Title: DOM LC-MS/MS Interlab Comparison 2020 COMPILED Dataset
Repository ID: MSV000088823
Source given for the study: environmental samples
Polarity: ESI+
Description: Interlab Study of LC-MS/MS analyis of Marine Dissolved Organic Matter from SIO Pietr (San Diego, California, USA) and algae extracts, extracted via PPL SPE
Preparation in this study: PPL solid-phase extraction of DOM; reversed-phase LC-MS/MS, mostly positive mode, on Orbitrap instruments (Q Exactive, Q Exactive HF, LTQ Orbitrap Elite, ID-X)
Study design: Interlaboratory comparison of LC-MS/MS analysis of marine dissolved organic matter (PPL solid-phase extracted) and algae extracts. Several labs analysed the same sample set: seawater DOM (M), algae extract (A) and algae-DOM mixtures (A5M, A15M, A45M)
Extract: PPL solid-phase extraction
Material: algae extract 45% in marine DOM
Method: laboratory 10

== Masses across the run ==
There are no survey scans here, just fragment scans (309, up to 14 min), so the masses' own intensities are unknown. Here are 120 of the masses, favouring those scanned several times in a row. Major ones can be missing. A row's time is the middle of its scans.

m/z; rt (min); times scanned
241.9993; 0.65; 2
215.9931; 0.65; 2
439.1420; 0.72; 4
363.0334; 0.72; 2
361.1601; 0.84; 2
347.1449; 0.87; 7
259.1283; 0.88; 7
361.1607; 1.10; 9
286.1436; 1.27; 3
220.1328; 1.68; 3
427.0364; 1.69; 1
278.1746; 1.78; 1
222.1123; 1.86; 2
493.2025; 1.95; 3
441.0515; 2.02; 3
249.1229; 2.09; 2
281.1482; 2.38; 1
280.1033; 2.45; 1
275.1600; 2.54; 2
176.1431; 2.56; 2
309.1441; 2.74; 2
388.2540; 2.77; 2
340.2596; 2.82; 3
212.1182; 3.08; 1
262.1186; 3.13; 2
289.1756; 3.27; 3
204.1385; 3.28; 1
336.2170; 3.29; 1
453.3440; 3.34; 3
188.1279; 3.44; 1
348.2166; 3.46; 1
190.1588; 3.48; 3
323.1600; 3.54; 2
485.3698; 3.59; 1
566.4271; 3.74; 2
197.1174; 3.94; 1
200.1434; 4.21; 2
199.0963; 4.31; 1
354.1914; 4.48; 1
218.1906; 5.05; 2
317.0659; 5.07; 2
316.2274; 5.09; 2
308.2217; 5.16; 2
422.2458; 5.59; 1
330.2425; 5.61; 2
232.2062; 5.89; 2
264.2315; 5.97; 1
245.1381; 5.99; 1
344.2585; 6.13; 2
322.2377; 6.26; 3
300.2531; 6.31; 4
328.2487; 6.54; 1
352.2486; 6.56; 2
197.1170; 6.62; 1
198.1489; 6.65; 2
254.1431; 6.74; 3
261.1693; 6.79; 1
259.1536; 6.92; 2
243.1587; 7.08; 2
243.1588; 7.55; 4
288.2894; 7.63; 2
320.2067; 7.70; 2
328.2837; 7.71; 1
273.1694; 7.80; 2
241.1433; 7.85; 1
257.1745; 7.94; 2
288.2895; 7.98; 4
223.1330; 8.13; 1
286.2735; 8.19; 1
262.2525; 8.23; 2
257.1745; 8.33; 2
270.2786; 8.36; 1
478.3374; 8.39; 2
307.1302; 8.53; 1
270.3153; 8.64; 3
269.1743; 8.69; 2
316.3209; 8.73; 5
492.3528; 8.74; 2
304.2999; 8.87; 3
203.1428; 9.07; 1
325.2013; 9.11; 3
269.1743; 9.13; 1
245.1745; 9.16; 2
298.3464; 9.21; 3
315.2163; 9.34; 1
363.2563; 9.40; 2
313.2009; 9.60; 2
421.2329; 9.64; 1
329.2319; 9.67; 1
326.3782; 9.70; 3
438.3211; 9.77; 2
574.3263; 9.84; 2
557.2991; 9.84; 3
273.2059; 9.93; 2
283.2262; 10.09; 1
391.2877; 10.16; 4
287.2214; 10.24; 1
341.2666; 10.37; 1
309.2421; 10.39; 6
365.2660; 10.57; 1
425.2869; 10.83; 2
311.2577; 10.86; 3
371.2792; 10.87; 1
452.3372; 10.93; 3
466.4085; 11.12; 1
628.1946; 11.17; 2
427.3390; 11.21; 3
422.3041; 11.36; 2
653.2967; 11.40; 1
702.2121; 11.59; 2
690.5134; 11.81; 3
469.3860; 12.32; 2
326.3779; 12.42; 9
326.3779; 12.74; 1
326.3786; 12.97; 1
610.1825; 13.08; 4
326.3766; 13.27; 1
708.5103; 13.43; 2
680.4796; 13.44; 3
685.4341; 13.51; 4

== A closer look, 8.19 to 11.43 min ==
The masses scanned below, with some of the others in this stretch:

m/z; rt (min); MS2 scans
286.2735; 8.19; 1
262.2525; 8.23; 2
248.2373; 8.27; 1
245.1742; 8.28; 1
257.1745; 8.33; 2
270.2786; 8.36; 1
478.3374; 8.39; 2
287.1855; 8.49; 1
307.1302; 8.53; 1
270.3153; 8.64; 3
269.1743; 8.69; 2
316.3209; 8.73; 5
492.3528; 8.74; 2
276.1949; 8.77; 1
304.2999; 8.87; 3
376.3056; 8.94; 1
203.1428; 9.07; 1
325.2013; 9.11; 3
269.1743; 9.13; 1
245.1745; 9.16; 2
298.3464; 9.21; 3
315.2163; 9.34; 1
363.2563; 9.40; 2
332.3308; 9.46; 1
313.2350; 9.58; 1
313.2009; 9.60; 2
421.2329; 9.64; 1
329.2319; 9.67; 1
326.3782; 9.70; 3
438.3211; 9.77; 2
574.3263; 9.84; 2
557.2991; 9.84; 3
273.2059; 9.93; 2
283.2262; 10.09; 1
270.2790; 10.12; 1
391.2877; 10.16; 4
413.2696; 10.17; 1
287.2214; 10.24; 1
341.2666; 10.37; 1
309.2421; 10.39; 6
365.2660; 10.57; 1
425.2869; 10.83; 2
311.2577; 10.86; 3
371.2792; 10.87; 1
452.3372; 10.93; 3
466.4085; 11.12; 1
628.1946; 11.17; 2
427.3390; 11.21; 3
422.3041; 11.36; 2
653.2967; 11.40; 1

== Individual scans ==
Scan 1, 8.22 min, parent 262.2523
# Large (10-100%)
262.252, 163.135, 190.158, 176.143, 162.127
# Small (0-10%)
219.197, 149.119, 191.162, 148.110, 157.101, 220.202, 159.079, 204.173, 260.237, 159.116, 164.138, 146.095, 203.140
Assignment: C18H32N+; most likely C18H31N as [M+H]+. No structure assigned. Class: Pyridines and derivatives.
Peak assignments: 162.127 C11H16N+ loss of C7H16 | 163.135 C11H17N+• | 176.143 C12H18N+ loss of C6H14 | 262.252 C18H32N+ precursor

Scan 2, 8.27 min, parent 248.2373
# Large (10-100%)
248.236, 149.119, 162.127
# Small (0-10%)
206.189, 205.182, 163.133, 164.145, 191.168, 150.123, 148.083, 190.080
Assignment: Ion formula probably C17H30N+.

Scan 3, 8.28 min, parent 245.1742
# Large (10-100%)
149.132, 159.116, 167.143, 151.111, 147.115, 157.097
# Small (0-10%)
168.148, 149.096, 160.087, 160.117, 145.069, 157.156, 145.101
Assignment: Low-mass fragments fit 167.143 C11H19O+. Ranked ion formulas (unconfirmed): C13H25O4+, score 0.43. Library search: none.

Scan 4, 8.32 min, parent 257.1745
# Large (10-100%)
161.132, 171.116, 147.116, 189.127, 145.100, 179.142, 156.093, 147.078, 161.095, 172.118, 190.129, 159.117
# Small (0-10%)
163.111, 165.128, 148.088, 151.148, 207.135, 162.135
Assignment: Ion formula probably C14H25O4+. This spectrum alone may not be enough to confirm it.

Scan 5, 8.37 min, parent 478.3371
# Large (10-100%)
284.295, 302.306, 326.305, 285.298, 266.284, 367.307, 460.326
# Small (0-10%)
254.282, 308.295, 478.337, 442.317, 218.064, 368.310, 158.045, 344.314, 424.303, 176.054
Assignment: C24H48NO8+; most likely C24H47NO8 as [M+H]+. No structure assigned.
Peak assignments: 158.045 C6H8NO4+ | 266.284 C18H36N+ | 284.295 C18H38NO+ loss of C6H10O7 | 302.306 C18H40NO2+ loss of C6H8O6 | 308.295 C20H38NO+ loss of C4H10O7 | 326.305 C20H40NO2+ loss of C4H8O6 | 442.317 C24H44NO6+ loss of 2 H2O | 460.326 C24H46NO7+ loss of H2O | 478.337 C24H48NO8+ precursor

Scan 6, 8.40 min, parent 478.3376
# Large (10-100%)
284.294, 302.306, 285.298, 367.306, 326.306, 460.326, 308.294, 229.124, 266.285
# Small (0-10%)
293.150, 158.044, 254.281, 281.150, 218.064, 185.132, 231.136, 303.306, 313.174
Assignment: Ion formula probably C24H48NO8+.
Peak assignments: 185.132 C14H17+ | 266.285 C18H36N+ | 284.294 C18H38NO+ loss of C6H10O7 | 302.306 C18H40NO2+ loss of C6H8O6 | 303.306 C22H39+ | 308.294 C20H38NO+ loss of C4H10O7 | 326.306 C20H40NO2+ loss of C4H8O6 | 460.326 C24H46NO7+ loss of H2O

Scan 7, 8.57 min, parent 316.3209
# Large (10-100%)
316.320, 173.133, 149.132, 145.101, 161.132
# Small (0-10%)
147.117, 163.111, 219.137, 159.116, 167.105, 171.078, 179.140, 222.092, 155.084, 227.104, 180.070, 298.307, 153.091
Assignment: Ion formula probably C19H42NO2+.

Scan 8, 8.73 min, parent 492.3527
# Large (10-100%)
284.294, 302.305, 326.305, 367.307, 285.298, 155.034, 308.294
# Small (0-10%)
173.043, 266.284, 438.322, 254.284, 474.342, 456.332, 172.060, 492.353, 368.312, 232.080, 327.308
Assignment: C25H50NO8+ fits the precursor's mass; [M+H]+ of C25H49NO8. Structure not assigned.
Peak assignments: 155.034 C7H7O4+ | 172.060 C7H10NO4+ | 254.284 C17H36N+ | 266.284 C18H36N+ | 284.294 C18H38NO+ | 302.305 C18H40NO2+ loss of C7H10O6 | 308.294 C20H38NO+ loss of C5H12O7 | 326.305 C20H40NO2+ loss of C5H10O6 | 438.322 C25H44NO5+ loss of 3 H2O | 456.332 C25H46NO6+ loss of 2 H2O | 474.342 C25H48NO7+ loss of H2O | 492.353 C25H50NO8+ precursor

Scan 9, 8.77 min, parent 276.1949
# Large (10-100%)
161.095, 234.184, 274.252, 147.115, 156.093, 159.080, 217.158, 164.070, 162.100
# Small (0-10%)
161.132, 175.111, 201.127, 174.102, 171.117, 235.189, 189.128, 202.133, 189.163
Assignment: Mass differences fit C2H2O to 234.184. Low-mass fragments fit 171.117 C13H15+. Formula: undetermined. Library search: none.

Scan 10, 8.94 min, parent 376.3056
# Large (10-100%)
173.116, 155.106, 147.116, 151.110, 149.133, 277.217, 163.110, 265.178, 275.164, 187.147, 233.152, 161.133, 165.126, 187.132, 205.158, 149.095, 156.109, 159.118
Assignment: Ion formula probably C20H42NO5+.
Peak assignments: 149.095 C10H13O+ | 149.133 C11H17+ | 159.118 C12H15+ | 161.133 C12H17+ | 173.116 C9H17O3+ | 187.132 C10H19O3+ loss of C10H23NO2 | 187.147 C14H19+ | 205.158 C14H21O+ | 277.217 C18H29O2+

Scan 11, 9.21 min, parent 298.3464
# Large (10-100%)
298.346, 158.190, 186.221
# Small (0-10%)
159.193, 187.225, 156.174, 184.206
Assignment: Ion formula probably C20H44N+. This spectrum alone may not be enough to confirm it.

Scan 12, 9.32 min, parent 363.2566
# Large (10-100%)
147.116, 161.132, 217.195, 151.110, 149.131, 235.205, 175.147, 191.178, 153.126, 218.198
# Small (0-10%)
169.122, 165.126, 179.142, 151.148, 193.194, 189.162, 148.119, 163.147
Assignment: Low-mass fragments fit 161.132 C12H17+, 151.148 C11H19+. Formula: undetermined. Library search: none.

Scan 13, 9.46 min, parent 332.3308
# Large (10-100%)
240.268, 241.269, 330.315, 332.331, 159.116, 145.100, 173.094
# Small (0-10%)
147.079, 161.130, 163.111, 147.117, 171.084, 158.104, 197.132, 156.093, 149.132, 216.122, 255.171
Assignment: Benzyl-dimethyl-tetradecylammonium, CCCCCCCCCCCCCC[N+](C)(C)Cc1ccccc1 or a close isomer (C23H42N, [M]+). Class: Benzene and substituted derivatives.
Peak assignments: 147.117 C11H15+ loss of C12H27N | 149.132 C11H17+ loss of C12H25N | 159.116 C12H15+ | 240.268 C16H34N+ loss of C7H8 | 332.331 C23H42N+ precursor
Chance of each structure for C23H42N [M]+: Benzyl-dimethyl-tetradecylammonium, CCCCCCCCCCCCCC[N+](C)(C)Cc1ccccc1 43% | other 57%

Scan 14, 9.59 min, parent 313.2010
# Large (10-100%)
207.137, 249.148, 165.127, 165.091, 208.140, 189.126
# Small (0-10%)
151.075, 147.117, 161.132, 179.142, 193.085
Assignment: C17H29O5+; most likely C17H28O5 as [M+H]+. No structure assigned. Class: Prenol lipids.
Peak assignments: 147.117 C11H15+ loss of C6H14O5 | 151.075 C9H11O2+ loss of C8H18O3 | 161.132 C12H17+ loss of C5H12O5 | 165.091 C10H13O2+ loss of C7H16O3 | 165.127 C11H17O+ loss of C6H12O4 | 179.142 C12H19O+ loss of C5H10O4 | 207.137 C13H19O2+ loss of C4H10O3 | 249.148 C15H21O3+
Chance of each structure for C17H28O5 [M+H]+: Arteether, CCOC1OC2OC3(C)CCC4C(C)CCC(C1C)C24OO3 36% | CCOC1CC2C(C)CCC3C(C)COC4OC1(C)OOC432 6% | other 58%

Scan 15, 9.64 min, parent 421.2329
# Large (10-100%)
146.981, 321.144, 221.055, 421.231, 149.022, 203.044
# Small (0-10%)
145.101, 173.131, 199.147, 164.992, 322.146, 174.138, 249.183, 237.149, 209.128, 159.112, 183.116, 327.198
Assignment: [M+Na]+ of C18H39O7P; best candidate, uncertain: Tri(butoxyethyl)phosphate, CCCCOCCOP(=O)(OCCOCCCC)OCCOCCCC. Class: Organic phosphoric acids and derivatives.
Peak assignments: 145.101 C11H13+ | 164.992 C2H7NaO5P+ | 203.044 C6H13NaO4P+ | 221.055 C6H15NaO5P+ | 321.144 C12H27NaO6P+ loss of C6H12O | 421.231 C18H39NaO7P+ precursor
Chance of each structure for C18H39O7P [M+Na]+: Tri(butoxyethyl)phosphate, CCCCOCCOP(=O)(OCCOCCCC)OCCOCCCC 70% | other 30%

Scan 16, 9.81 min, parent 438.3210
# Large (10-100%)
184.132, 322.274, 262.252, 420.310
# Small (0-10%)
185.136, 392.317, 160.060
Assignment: C25H44NO5+; most likely C25H43NO5 as [M+H]+. No structure assigned. A better scan would help confirm this.
Peak assignments: 160.060 C6H10NO4+ | 184.132 C10H18NO2+ | 262.252 C18H32N+ loss of C7H12O5 | 322.274 C20H36NO2+ loss of C5H8O3 | 392.317 C24H42NO3+ loss of CH2O2 | 420.310 C25H42NO4+ loss of H2O

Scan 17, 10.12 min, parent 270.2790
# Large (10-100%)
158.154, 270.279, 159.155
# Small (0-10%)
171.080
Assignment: C17H36NO+; most likely C17H35NO as [M+H]+. No structure assigned.
Peak assignments: 158.154 C9H20NO+ loss of C8H16 | 270.279 C17H36NO+ precursor
Chance of each structure for C17H35NO [M+H]+: N-octylnonanamide, CCCCCCCCNC(=O)CCCCCCCC 14% | N-(2-ethylhexyl)-3,5,5-trimethylhexanamide, CCCCC(CC)CNC(=O)CC(C)CC(C)(C)C 9% | 7-methyl-N-octyloctanamide, CCCCCCCCNC(=O)CCCCCC(C)C 6% | other 71%

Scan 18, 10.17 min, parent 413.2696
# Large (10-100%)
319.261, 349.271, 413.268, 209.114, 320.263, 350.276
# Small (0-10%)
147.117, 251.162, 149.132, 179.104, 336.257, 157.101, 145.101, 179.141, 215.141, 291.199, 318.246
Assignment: Low-mass fragments fit 157.101 C12H13+, 147.117 C11H15+, 145.101 C11H13+. Formula: undetermined. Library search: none.

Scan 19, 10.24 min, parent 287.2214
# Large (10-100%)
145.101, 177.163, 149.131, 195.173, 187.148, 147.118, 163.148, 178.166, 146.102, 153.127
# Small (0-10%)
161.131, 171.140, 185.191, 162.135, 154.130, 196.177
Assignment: C16H31O4+; most likely C16H30O4 as [M+H]+. No structure assigned.

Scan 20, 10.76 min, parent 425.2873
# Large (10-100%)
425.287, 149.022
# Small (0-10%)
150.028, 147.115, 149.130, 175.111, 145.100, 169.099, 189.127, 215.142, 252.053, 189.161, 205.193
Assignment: Ion formula probably C22H42NaO6+. This ion alone may not settle the call.

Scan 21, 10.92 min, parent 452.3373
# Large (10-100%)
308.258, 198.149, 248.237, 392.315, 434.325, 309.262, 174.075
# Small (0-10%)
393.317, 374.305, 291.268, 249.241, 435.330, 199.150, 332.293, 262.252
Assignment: C26H46NO5+; most likely C26H45NO5 as [M+H]+. No structure assigned.
Peak assignments: 174.075 C7H12NO4+ | 198.149 C11H20NO2+ | 248.237 C17H30N+ | 291.268 C20H35O+ loss of C6H11NO4 | 308.258 C19H34NO2+ loss of C7H12O3 | 374.305 C24H40NO2+ loss of C2H6O3 | 392.315 C24H42NO3+ loss of C2H4O2 | 434.325 C26H44NO4+ loss of H2O

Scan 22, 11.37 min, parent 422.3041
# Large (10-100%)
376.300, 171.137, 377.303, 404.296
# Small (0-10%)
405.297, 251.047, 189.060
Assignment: Ion C28H40NO2+; neutral C28H39NO2, RDBE 10; structure open.
Peak assignments: 171.137 C10H19O2+ | 376.300 C27H38N+ loss of CH2O2 | 404.296 C28H38NO+ loss of H2O

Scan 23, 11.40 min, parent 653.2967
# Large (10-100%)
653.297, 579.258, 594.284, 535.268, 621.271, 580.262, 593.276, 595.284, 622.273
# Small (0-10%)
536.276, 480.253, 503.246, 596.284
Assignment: C37H41N4O7+; most likely C37H40N4O7 as [M+H]+. No structure assigned.
Peak assignments: 480.253 C32H34NO3+ loss of C5H7N3O4 | 503.246 C32H31N4O2+ loss of C5H10O5 | 579.258 C34H35N4O5+ loss of C3H6O2 | 593.276 C35H37N4O5+ loss of C2H4O2 | 621.271 C36H37N4O6+ loss of CH4O | 653.297 C37H41N4O7+ precursor
Chance of each structure for C37H40N4O7 [M+H]+: C=Cc1c2[nH]c(c1C)C=C1N=C(C(=C(O)C(=O)OC)C3=NC(=CC4=NC(=C2)C(C)=C4CC)C(C)=C3C(=O)OC)C(CCC(=O)OC)C1C 12% | other 88%

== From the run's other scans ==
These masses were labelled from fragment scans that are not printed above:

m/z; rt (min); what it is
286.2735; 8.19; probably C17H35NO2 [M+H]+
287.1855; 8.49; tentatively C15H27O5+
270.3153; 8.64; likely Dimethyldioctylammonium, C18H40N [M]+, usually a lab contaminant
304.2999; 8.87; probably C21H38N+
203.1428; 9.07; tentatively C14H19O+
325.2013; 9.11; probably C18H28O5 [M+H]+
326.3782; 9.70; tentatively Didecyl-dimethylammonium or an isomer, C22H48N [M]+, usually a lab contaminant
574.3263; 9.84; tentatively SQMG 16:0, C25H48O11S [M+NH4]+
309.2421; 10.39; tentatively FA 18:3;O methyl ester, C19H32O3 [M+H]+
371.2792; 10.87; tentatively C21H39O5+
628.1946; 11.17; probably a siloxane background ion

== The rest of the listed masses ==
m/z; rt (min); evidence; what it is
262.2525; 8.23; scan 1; probably C18H31N [M+H]+
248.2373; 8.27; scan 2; tentatively C17H30N+
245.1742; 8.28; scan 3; unknown
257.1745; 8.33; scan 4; tentatively C14H25O4+
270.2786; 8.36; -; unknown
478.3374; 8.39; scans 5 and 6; probably C24H47NO8 [M+H]+
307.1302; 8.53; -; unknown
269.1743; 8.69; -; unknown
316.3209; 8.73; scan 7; tentatively C19H42NO2+
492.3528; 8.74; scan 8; probably C25H49NO8 [M+H]+
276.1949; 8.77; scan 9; unknown
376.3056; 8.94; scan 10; tentatively C20H42NO5+
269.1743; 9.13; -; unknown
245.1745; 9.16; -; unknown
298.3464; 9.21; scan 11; tentatively C20H44N+
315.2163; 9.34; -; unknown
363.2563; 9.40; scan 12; unknown
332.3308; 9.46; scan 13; Benzyl-dimethyl-tetradecylammonium or an isomer, C23H42N [M]+, usually a lab contaminant
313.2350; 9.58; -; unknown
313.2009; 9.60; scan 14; probably C17H28O5 [M+H]+
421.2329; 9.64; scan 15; tentatively Tri(butoxyethyl)phosphate, C18H39O7P [M+Na]+, usually a lab contaminant
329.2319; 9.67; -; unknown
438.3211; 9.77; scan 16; probably C25H43NO5 [M+H]+
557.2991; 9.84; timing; probably [M+H]+ of the molecule that gives 574.3263 (tentatively SQMG 16:0)
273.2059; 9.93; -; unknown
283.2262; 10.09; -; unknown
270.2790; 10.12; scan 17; probably C17H35NO [M+H]+
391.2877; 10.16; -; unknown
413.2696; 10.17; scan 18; unknown
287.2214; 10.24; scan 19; probably C16H30O4 [M+H]+
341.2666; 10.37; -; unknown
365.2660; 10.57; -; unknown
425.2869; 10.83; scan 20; tentatively C22H42NaO6+
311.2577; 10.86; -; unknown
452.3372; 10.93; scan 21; probably C26H45NO5 [M+H]+
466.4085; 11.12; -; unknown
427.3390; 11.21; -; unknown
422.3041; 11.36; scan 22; C28H40NO2+
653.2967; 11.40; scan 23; probably C37H40N4O7 [M+H]+

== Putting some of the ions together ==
- At 9.84 min, 2 masses probably come from one molecule, tentatively SQMG 16:0 (C25H48O11S): 574.3263 [M+NH4]+ and 557.2991 [M+H]+.